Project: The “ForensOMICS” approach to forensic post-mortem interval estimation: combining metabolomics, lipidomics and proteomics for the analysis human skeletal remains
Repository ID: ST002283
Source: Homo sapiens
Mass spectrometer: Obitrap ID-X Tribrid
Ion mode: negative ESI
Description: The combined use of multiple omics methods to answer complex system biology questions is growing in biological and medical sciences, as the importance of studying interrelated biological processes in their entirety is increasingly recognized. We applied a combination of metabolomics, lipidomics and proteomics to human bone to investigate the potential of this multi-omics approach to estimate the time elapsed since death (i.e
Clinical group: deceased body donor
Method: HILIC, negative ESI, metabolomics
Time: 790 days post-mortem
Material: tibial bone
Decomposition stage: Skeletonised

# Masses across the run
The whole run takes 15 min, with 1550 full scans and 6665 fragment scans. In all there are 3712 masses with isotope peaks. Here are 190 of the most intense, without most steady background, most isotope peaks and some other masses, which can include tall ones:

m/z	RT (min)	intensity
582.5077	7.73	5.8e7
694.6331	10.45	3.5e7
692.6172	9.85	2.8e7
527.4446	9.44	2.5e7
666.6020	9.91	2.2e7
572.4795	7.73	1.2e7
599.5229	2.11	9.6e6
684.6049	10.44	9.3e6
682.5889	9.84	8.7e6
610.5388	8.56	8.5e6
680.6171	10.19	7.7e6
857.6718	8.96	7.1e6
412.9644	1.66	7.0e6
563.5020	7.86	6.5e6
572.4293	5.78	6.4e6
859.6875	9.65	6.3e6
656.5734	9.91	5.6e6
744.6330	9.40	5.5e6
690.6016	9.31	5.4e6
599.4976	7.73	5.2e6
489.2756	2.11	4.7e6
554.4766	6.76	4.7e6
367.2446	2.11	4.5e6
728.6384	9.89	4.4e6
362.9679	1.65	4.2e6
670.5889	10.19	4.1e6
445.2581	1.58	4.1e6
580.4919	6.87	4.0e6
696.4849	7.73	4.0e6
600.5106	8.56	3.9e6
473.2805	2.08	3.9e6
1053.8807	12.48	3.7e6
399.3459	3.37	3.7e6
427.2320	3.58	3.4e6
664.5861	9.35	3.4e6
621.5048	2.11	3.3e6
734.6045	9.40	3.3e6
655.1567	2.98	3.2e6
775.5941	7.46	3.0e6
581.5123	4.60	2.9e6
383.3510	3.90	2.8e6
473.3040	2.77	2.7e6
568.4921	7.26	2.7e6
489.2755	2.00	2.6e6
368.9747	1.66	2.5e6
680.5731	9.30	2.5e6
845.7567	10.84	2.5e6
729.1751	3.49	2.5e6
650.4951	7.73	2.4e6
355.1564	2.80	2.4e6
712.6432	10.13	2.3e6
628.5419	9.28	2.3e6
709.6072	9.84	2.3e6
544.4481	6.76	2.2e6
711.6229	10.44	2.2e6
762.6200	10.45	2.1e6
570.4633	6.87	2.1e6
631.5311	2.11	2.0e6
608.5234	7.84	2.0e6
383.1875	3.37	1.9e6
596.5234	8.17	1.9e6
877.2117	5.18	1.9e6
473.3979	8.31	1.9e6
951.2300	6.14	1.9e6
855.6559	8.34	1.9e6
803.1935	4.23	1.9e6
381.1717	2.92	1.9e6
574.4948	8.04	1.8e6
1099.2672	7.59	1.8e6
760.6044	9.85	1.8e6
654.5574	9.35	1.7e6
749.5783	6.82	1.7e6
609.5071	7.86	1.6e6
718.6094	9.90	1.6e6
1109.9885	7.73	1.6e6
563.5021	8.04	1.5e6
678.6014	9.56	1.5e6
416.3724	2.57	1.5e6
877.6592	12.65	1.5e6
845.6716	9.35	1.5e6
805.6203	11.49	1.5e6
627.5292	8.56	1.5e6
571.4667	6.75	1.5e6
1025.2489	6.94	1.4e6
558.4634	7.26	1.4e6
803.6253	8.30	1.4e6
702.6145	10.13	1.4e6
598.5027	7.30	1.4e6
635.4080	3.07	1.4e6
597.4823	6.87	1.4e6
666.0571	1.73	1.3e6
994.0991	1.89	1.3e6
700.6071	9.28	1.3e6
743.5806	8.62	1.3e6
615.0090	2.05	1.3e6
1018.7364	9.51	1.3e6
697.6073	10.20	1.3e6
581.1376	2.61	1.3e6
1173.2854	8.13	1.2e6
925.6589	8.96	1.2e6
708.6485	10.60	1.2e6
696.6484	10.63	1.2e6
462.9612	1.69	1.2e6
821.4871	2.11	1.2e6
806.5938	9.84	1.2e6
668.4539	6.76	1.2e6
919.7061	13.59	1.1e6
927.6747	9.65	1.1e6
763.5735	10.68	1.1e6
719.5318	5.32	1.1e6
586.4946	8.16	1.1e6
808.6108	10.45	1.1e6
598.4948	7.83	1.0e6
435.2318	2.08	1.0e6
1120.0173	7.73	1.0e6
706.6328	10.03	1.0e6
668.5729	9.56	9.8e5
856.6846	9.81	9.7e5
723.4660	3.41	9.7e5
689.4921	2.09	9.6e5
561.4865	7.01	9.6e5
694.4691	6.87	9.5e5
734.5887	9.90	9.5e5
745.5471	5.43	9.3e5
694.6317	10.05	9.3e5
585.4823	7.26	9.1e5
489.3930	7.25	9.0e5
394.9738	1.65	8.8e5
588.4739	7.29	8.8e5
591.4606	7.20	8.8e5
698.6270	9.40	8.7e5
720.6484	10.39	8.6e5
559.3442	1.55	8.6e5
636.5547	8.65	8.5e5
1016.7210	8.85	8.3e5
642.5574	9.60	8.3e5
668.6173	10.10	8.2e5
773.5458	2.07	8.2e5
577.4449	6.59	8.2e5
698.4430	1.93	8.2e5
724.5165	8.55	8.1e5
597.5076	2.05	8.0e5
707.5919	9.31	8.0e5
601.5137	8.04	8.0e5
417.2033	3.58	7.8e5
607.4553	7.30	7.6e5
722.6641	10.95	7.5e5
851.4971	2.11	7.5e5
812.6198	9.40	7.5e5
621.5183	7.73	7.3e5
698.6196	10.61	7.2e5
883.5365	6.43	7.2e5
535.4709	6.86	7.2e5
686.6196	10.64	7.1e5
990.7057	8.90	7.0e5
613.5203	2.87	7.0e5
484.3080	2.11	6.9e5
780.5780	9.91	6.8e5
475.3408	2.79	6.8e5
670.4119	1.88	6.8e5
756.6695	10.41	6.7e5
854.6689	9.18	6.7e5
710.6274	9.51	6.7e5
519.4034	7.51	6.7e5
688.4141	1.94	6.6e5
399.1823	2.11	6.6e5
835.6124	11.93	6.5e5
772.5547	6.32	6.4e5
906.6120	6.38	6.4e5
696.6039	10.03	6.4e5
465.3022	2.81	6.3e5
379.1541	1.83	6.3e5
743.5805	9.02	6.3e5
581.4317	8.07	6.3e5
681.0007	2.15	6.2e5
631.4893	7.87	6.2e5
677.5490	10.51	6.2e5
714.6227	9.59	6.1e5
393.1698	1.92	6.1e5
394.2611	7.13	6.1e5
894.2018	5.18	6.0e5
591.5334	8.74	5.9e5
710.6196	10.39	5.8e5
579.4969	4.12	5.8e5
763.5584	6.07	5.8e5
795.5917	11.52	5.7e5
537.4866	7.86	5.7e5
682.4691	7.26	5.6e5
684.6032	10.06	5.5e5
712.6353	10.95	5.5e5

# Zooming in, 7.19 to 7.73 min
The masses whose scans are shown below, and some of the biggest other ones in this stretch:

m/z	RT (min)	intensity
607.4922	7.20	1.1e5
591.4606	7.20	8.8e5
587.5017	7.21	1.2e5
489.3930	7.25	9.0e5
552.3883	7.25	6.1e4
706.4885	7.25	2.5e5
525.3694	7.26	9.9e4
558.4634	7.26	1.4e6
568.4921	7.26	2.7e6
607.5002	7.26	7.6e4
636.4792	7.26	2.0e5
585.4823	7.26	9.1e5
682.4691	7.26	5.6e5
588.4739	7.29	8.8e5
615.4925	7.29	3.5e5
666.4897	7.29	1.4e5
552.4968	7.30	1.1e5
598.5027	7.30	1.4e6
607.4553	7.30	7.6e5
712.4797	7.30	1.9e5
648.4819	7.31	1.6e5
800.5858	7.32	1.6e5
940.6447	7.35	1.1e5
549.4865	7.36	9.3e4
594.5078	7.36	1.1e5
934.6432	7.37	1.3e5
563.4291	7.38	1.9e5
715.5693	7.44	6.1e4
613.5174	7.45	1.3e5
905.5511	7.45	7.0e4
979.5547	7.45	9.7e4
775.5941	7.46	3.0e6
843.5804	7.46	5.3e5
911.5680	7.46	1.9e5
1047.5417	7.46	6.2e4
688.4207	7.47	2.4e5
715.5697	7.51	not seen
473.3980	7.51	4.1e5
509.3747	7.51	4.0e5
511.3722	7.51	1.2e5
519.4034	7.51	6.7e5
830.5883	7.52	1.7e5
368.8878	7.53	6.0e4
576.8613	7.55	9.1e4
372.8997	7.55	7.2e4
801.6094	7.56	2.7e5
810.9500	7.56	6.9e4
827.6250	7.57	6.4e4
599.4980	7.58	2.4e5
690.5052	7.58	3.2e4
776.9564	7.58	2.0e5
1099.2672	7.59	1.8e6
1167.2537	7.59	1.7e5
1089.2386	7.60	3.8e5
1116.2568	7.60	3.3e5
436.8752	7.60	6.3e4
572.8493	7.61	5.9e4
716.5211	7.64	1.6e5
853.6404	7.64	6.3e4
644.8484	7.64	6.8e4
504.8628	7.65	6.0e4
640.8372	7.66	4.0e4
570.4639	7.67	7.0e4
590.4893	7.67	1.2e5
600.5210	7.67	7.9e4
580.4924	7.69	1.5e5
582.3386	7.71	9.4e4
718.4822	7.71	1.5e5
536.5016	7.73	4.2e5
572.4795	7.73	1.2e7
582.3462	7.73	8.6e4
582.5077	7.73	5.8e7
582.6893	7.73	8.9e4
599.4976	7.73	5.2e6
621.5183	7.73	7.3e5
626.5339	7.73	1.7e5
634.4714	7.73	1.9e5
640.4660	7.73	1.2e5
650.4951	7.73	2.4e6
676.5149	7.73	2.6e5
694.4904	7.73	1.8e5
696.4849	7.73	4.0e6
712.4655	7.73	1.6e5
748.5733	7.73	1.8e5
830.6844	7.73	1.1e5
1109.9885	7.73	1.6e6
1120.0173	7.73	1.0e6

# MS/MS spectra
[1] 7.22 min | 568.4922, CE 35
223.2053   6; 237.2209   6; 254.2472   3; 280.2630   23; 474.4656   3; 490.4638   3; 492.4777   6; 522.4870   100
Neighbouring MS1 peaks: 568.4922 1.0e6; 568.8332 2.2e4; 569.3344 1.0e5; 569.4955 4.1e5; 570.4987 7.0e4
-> Composition C34H66NO5-; not identified further. Likely class: Sphingolipids.
Annotated peaks:
- 223.2053 C15H27O-
- 237.2209 C16H29O-
- 280.2630 C18H34NO-
- 492.4777 C32H62NO2- loss of C2H4O3
- 522.4870 C33H64NO3- loss of CH2O2

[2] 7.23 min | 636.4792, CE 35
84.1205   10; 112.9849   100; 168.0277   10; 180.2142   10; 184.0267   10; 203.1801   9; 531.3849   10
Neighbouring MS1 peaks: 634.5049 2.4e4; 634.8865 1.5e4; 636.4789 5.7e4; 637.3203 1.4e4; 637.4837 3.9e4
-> Elutes with scan 1, and the two masses fit one molecule, C33H65NO3, as [M+HCOO]- there and [M+HCOO+HCOONa]- here. The ion is then C35H67NNaO7-.
Annotated peaks:
- 112.9849 C2H2NaO4-
- 168.0277 C5H7NNaO4-
- 203.1801 C15H23-

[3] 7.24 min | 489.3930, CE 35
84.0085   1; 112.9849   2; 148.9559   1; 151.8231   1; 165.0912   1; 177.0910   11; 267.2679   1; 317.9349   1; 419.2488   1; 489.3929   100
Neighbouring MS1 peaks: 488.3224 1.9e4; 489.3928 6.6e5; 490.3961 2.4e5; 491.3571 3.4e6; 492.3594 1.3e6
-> Composition C31H53O4-; not identified further.
Annotated peaks:
- 165.0912 C10H13O2-
- 177.0910 C11H13O2-
- 267.2679 C18H35O-
- 489.3929 C31H53O4- precursor

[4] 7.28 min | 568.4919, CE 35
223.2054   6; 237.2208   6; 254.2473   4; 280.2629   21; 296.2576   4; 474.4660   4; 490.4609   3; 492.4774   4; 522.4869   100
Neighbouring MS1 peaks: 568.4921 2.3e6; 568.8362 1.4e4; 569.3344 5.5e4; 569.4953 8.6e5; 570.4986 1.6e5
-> Composition C34H66NO5-; not identified further. Likely class: Sphingolipids.
Annotated peaks:
- 223.2054 C15H27O-
- 237.2208 C16H29O-
- 280.2629 C18H34NO-
- 522.4869 C33H64NO3- loss of CH2O2

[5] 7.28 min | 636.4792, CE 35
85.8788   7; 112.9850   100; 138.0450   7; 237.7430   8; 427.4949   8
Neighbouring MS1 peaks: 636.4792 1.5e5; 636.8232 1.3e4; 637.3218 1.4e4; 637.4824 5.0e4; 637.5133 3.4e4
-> Comes out with scan 1, and the two masses fit one molecule, C33H65NO3, as [M+HCOO]- there and [M+HCOO+HCOONa]- here. So this ion is probably C35H67NNaO7-.
Annotated peaks:
- 112.9850 C2H2NaO4-

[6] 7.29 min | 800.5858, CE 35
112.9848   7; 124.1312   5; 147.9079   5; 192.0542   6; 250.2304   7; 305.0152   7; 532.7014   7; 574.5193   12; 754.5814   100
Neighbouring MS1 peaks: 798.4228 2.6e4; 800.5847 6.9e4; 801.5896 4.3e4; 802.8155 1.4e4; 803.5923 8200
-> Composition C44H82NO11-; not identified further.
Annotated peaks:
- 305.0152 C10H9O11-
- 574.5193 C37H68NO3-
- 754.5814 C43H80NO9- loss of CH2O2

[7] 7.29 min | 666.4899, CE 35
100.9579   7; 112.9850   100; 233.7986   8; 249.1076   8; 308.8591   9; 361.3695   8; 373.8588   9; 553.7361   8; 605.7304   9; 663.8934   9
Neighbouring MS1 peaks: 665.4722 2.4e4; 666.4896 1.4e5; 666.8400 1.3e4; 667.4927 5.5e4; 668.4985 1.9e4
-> Composition C36H69NNaO8-; not identified further. This ion alone may not settle the call.
Annotated peaks:
- 112.9850 C2H2NaO4-
- 249.1076 C12H18NaO4-

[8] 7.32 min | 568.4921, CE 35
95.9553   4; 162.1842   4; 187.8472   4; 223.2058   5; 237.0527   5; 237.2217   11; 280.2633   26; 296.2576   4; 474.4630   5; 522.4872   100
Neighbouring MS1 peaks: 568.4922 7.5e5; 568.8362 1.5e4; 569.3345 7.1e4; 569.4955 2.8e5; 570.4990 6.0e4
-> Composition C34H66NO5-; not identified further.
Annotated peaks:
- 223.2058 C15H27O-
- 237.2217 C16H29O-
- 280.2633 C18H34NO-
- 296.2576 C18H34NO2-
- 474.4630 C32H60NO- loss of C2H6O4
- 522.4872 C33H64NO3- loss of CH2O2

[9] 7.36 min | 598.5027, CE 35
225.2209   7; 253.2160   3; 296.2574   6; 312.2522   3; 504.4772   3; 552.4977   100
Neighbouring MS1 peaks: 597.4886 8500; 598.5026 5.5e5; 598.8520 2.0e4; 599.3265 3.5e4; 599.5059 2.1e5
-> Composition C35H68NO6-; not identified further.
Annotated peaks:
- 225.2209 C15H29O-
- 296.2574 C18H34NO2-
- 552.4977 C34H66NO4- loss of CH2O2

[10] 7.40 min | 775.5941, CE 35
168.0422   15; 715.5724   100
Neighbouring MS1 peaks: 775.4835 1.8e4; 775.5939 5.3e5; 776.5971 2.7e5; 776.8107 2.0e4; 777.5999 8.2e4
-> Lipid SM 36:1;O2 (C41H83N2O6P, [M+HCOO]-); chains and positions are not fixed.
Annotated peaks:
- 168.0422 C4H11NO4P-
- 715.5724 C40H80N2O6P- loss of C2H4O2

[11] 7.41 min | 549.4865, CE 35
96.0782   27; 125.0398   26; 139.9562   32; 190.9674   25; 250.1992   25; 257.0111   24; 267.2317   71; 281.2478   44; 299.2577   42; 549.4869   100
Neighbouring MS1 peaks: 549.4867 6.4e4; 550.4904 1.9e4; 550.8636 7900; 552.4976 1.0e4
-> Composition C35H65O4-; not identified further.
Annotated peaks:
- 267.2317 C17H31O2-
- 281.2478 C18H33O2-
- 299.2577 C18H35O3-
- 549.4869 C35H65O4- precursor

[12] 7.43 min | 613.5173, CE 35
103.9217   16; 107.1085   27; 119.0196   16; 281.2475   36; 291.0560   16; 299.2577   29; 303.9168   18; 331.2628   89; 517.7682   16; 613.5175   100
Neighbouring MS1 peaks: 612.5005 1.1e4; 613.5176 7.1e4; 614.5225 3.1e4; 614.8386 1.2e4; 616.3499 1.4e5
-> Ion formula probably C40H69O4-. This scan alone may not settle the call.
Annotated peaks:
- 281.2475 C18H33O2-
- 299.2577 C18H35O3-
- 331.2628 C22H35O2-
- 613.5175 C40H69O4- precursor

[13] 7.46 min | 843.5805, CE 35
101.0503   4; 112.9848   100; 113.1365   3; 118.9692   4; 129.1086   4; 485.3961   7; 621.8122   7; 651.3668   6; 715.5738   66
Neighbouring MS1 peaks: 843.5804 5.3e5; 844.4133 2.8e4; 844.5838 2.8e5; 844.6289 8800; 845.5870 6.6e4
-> Elutes with scan 10, and the two masses fit one molecule, C41H83N2O6P, as [M+HCOO]- there and [M+HCOO+HCOONa]- here. That would make the ion C43H85N2NaO10P-.
Annotated peaks:
- 112.9848 C2H2NaO4-

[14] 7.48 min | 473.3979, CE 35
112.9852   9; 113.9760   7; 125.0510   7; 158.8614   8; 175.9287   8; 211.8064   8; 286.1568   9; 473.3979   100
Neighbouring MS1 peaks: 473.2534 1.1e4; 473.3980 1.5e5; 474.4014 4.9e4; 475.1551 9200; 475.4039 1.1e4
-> Ion formula probably C31H53O3-. This ion alone may not settle the call.

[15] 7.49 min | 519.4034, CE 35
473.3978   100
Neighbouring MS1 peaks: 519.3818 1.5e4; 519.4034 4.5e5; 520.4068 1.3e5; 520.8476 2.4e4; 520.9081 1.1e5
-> Appears at about the same time as scan 14, and together they fit one molecule, C31H54O3, as [M-H]- there and [M+HCOO]- here. The ion is then C32H55O5-.
Annotated peaks:
- 473.3978 C31H53O3- loss of CH2O2

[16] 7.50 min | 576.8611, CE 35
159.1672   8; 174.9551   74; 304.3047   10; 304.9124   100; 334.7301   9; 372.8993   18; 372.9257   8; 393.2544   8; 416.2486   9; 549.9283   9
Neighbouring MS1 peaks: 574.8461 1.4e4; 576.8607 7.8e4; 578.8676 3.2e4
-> Reads as inorganic or metal-containing ion.

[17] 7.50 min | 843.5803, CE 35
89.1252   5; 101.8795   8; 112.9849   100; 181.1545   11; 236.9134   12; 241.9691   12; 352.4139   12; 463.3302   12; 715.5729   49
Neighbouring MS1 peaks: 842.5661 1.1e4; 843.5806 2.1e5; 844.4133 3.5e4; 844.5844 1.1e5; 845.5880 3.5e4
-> Comes out with scan 10, and together they fit one molecule, C41H83N2O6P, as [M+HCOO]- there and [M+HCOO+HCOONa]- here. That would make the ion C43H85N2NaO10P-.
Annotated peaks:
- 112.9849 C2H2NaO4-

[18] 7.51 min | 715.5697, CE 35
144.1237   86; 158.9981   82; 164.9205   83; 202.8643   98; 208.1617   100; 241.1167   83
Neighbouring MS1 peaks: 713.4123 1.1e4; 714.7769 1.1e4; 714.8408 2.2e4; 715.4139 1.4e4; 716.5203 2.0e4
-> Ion formula probably C40H80N2O6P-. This ion alone may not settle the call. Much of the strong signal is not assigned to this ion.

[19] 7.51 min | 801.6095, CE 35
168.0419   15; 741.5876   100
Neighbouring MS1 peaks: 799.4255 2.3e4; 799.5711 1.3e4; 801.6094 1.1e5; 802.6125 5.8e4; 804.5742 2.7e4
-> Level 3: SM 38:2;O2 | C43H85N2O6P | [M+HCOO]-. Sum composition; the individual chains are not resolved.
Annotated peaks:
- 168.0419 C4H11NO4P-
- 741.5876 C42H82N2O6P- loss of C2H4O2

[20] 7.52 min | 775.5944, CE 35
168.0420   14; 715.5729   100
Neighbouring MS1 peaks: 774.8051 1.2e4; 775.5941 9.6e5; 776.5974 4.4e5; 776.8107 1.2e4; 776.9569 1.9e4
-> Lipid SM 36:1;O2 (C41H83N2O6P, [M+HCOO]-); chains and positions are not fixed.
Annotated peaks:
- 168.0420 C4H11NO4P-
- 715.5729 C40H80N2O6P- loss of C2H4O2

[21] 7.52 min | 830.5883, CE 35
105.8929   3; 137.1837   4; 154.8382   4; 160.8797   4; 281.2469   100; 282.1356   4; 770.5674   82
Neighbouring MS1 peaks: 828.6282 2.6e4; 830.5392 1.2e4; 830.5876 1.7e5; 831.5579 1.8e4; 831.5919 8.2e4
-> phosphatidylcholine; PC 18:1_18:1; C44H84NO8P; [M+HCOO]-.
Annotated peaks:
- 281.2469 C18H33O2-
- 282.1356 C14H20NO5-
- 770.5674 C43H81NO8P- loss of C2H4O2

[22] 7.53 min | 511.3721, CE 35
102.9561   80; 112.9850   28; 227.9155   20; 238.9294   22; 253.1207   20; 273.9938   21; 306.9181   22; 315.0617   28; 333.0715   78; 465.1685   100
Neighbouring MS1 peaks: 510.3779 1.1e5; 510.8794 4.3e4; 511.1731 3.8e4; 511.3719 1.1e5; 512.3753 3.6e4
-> Ion formula probably C31H52NaO4-. This ion alone may not settle the call. Much of the strong signal is not assigned to this ion.

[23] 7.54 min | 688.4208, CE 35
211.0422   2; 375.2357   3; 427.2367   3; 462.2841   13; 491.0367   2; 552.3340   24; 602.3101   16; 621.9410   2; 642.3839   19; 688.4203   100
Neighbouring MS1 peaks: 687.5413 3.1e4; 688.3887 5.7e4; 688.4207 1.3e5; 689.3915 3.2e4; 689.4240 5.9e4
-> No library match. Ranked ion formulas (unconfirmed): C42H58NO7- 0.22.

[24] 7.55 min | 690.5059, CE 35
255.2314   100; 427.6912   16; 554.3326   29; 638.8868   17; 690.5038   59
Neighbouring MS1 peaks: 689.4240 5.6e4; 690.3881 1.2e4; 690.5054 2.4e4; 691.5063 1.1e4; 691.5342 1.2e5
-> A weak lead: PE 32:0, C37H74NO8P, [M-H]-.
Annotated peaks:
- 255.2314 C16H31O2-
- 690.5038 C37H73NO8P- precursor

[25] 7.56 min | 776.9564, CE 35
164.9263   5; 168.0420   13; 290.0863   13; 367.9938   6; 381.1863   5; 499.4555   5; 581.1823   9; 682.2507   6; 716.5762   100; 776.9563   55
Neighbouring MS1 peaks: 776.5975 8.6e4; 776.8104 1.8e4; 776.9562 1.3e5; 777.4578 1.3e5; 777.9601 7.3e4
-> Reads as multiply charged ion. This ion alone may not settle the call. The spectrum may be mixed.

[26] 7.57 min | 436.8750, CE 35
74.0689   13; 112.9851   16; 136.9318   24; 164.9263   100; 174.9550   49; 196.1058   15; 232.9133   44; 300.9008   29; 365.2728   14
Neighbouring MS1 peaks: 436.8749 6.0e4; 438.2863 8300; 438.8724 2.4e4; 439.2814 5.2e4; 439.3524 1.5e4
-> Reads as inorganic or metal-containing ion.

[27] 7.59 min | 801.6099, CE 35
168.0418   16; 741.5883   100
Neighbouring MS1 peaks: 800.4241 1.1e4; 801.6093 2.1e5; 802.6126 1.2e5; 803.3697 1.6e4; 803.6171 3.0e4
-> Lipid: SM 38:2;O2 (C43H85N2O6P, [M+HCOO]-).
Annotated peaks:
- 168.0418 C4H11NO4P-
- 741.5883 C42H82N2O6P- loss of C2H4O2

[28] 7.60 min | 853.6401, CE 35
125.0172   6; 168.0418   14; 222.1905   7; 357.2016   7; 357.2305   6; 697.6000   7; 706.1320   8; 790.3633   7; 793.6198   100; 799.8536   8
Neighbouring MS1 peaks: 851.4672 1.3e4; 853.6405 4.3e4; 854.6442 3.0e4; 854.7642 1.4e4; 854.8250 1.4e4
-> A weak lead: PE-Cer 44:4;O2, C46H87N2O6P, [M+CH3COO]-. This scan alone may not settle the call.
Annotated peaks:
- 168.0418 C4H11NO4P-
- 793.6198 C46H86N2O6P- loss of C2H4O2

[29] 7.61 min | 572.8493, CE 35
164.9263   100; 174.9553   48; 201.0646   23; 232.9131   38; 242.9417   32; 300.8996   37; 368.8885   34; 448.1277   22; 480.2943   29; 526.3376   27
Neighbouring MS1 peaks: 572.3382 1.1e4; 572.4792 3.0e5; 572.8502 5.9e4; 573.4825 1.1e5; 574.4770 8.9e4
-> Reads as inorganic or metal-containing ion. The spectrum may be mixed.

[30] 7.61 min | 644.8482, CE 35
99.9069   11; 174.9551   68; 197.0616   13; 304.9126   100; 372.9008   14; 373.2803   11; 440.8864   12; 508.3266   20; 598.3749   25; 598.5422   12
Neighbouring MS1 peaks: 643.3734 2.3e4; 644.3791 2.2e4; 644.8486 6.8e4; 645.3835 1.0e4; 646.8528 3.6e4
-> Reads as inorganic or metal-containing ion.

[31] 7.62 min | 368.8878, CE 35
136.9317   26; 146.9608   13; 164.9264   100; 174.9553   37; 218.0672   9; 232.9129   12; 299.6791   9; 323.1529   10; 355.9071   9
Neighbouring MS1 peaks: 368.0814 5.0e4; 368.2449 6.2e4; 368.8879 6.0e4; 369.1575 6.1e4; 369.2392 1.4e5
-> Reads as inorganic or metal-containing ion. The spectrum may be mixed.

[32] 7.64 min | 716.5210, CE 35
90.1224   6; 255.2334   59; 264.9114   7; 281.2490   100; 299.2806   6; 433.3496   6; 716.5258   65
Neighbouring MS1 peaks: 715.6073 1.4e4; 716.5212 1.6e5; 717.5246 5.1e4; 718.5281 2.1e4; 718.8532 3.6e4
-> Probably PE 34:1, C39H76NO8P, as [M-H]-.
Annotated peaks:
- 255.2334 C16H31O2-
- 281.2490 C18H33O2-
- 716.5258 C39H75NO8P- precursor

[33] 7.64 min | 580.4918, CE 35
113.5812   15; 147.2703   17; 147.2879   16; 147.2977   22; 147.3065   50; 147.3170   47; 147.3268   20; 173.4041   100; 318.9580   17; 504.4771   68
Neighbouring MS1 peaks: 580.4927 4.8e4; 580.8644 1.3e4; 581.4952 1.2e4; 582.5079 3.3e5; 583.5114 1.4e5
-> Ion formula probably C35H66NO5-. This scan alone may not settle the call. Much of the strong signal is not assigned to this ion.

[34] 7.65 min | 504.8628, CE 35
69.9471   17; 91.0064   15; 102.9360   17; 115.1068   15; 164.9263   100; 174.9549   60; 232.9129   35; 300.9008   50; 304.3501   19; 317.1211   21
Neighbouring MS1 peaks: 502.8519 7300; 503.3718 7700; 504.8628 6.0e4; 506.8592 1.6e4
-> Reads as inorganic or metal-containing ion.

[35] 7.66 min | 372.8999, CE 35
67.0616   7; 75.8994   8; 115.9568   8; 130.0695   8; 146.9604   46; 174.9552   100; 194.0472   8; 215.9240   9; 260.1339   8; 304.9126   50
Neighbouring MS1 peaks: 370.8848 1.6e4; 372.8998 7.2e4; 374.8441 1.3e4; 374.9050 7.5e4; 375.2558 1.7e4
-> Reads as inorganic or metal-containing ion.

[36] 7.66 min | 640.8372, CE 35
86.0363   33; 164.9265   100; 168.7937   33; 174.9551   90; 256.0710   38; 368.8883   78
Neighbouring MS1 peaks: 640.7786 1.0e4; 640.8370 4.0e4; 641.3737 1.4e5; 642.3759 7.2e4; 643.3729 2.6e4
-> Reads as inorganic or metal-containing ion. The spectrum may be mixed.

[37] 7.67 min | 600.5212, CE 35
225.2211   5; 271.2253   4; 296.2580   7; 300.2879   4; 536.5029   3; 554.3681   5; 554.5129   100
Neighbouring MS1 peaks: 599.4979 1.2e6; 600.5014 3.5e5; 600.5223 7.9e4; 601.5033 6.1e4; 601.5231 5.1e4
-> Composition C35H70NO6-; not identified further. Likely class: Sphingolipids.
Annotated peaks:
- 225.2211 C15H29O-
- 296.2580 C18H34NO2-
- 300.2879 C18H38NO2-
- 554.5129 C34H68NO4- loss of CH2O2

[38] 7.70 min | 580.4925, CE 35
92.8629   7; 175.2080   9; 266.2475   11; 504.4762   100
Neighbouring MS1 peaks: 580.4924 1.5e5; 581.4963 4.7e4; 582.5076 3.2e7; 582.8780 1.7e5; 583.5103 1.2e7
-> Composition C35H66NO5-; not identified further.
Annotated peaks:
- 266.2475 C17H32NO-
- 504.4762 C33H62NO2- loss of C2H4O3

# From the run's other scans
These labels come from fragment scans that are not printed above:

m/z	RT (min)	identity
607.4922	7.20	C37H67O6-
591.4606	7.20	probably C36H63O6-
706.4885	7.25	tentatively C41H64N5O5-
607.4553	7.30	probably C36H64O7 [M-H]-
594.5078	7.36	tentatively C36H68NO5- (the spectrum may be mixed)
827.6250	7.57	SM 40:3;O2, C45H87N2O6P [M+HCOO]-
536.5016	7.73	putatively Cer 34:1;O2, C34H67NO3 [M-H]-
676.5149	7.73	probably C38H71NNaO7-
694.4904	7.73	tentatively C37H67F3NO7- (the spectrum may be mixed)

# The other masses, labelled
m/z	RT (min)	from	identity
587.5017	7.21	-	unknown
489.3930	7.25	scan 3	C31H53O4-, which with 525.3694 and 552.3883 fits [M-H]- of C31H54O4
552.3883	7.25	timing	probably [M+NO3]- of the molecule that gives 489.3930 (C31H54O4)
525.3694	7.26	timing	probably [M+Cl]- of the molecule that gives 489.3930 (C31H54O4)
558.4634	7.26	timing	probably [M+Cl]- of the molecule that gives 568.4921 (C33H65NO3)
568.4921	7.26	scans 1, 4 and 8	C34H66NO5-, which with 558.4634, 585.4823 and 636.4792 fits [M+HCOO]- of C33H65NO3
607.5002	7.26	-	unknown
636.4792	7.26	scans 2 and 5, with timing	probably [M+HCOO+HCOONa]- of the molecule that gives 568.4921 (C33H65NO3)
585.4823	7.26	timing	probably [M+NO3]- of the molecule that gives 568.4921 (C33H65NO3)
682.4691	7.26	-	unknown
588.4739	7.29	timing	probably [M+Cl]- of the molecule that gives 598.5027 (C34H67NO4)
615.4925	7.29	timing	probably [M+NO3]- of the molecule that gives 598.5027 (C34H67NO4)
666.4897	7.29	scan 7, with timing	probably [M+HCOO+HCOONa]- of the molecule that gives 598.5027 (C34H67NO4)
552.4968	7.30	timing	probably [M-H]- of the molecule that gives 598.5027 (C34H67NO4)
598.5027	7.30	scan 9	C35H68NO6-, which with 552.4968, 588.4739, 615.4925 and 666.4897 fits [M+HCOO]- of C34H67NO4
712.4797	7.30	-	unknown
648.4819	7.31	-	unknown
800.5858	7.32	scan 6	C44H82NO11-
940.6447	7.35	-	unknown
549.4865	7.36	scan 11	C35H65O4-
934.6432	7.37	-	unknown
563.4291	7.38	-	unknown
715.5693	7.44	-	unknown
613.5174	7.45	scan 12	tentatively C40H69O4-
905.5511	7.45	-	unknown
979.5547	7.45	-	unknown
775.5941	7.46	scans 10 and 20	SM 36:1;O2, C41H83N2O6P [M+HCOO]-
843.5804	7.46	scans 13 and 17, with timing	probably [M+HCOO+HCOONa]- of the molecule that gives 775.5941 (SM 36:1;O2)
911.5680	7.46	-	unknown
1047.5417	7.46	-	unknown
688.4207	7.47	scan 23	unknown
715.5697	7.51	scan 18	tentatively C40H80N2O6P- (the spectrum may be mixed) (not in the survey scan, so doubtful)
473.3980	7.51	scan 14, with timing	probably [M-H]- of the molecule that gives 519.4034 (tentatively C31H54O3)
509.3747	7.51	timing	probably [M+Cl]- of the molecule that gives 519.4034 (tentatively C31H54O3)
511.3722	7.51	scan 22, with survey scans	probably an isotope peak of 509.3747, and not the ion that its scan alone suggests
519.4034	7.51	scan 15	tentatively C32H55O5-, which with 473.3980 and 509.3747 fits [M+HCOO]- of C31H54O3
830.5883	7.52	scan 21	PC 18:1_18:1, C44H84NO8P [M+HCOO]-
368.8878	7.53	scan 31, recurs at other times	probably an inorganic or metal-containing ion (perhaps background, or a peak's tail)
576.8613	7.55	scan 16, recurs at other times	probably an inorganic or metal-containing ion (perhaps background, or a peak's tail)
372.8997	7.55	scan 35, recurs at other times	probably an inorganic or metal-containing ion (perhaps background, or a peak's tail)
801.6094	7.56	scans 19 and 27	SM 38:2;O2, C43H85N2O6P [M+HCOO]-
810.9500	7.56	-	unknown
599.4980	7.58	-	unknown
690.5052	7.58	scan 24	tentatively PE 32:0, C37H74NO8P [M-H]-
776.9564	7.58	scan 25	probably a multiply charged ion
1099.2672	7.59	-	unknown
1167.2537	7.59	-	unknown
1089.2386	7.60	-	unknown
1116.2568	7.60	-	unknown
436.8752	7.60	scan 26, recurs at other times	probably an inorganic or metal-containing ion (perhaps background, or a peak's tail)
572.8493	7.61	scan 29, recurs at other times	probably an inorganic or metal-containing ion (perhaps background, or a peak's tail)
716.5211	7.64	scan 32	likely PE 34:1, C39H76NO8P [M-H]-
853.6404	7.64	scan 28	tentatively PE-Cer 44:4;O2, C46H87N2O6P [M+CH3COO]-
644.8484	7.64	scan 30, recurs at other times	probably an inorganic or metal-containing ion (perhaps background, or a peak's tail)
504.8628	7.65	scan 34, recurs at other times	probably an inorganic or metal-containing ion (perhaps background, or a peak's tail)
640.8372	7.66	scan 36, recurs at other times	probably an inorganic or metal-containing ion (perhaps background, or a peak's tail)
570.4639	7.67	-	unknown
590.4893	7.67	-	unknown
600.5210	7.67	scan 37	C35H70NO6-
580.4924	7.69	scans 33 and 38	tentatively C35H66NO5- (the spectrum may be mixed)
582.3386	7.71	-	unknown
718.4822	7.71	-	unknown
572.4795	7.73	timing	probably [M+Cl]- of the molecule that gives 536.5016 (putatively Cer 34:1;O2)
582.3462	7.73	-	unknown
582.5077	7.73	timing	probably [M+HCOO]- of the molecule that gives 536.5016 (putatively Cer 34:1;O2)
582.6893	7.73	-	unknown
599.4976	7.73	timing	probably [M+NO3]- of the molecule that gives 536.5016 (putatively Cer 34:1;O2)
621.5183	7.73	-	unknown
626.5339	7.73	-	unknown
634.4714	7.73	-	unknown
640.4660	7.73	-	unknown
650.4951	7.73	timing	probably [M+CF3COO]- of the molecule that gives 536.5016 (putatively Cer 34:1;O2)
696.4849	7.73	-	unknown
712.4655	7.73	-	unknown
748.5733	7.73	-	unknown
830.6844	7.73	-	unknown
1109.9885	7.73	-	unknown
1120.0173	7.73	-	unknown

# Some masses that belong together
- At 7.25 min, 3 masses probably come from one molecule, C31H54O4: 489.3930 [M-H]-, 525.3694 [M+Cl]- and 552.3883 [M+NO3]-.
- At 7.26 min, 4 masses probably come from one molecule, C33H65NO3: 568.4921 [M+HCOO]-, 558.4634 [M+Cl]-, 585.4823 [M+NO3]- and 636.4792 [M+HCOO+HCOONa]-.
- At 7.30 min, 5 masses probably come from one molecule, C34H67NO4: 598.5027 [M+HCOO]-, 552.4968 [M-H]-, 588.4739 [M+Cl]-, 615.4925 [M+NO3]- and 666.4897 [M+HCOO+HCOONa]-.
- At 7.46 min, 2 masses probably come from one molecule, SM 36:1;O2 (C41H83N2O6P): 775.5941 [M+HCOO]- and 843.5804 [M+HCOO+HCOONa]-.
- At 7.51 min, 3 masses probably come from one molecule, C31H54O3: 519.4034 [M+HCOO]-, 473.3980 [M-H]- and 509.3747 [M+Cl]-.
- At 7.73 min, 5 masses probably come from one molecule, putatively Cer 34:1;O2 (C34H67NO3): 536.5016 [M-H]-, 582.5077 [M+HCOO]-, 572.4795 [M+Cl]-, 599.4976 [M+NO3]- and 650.4951 [M+CF3COO]-.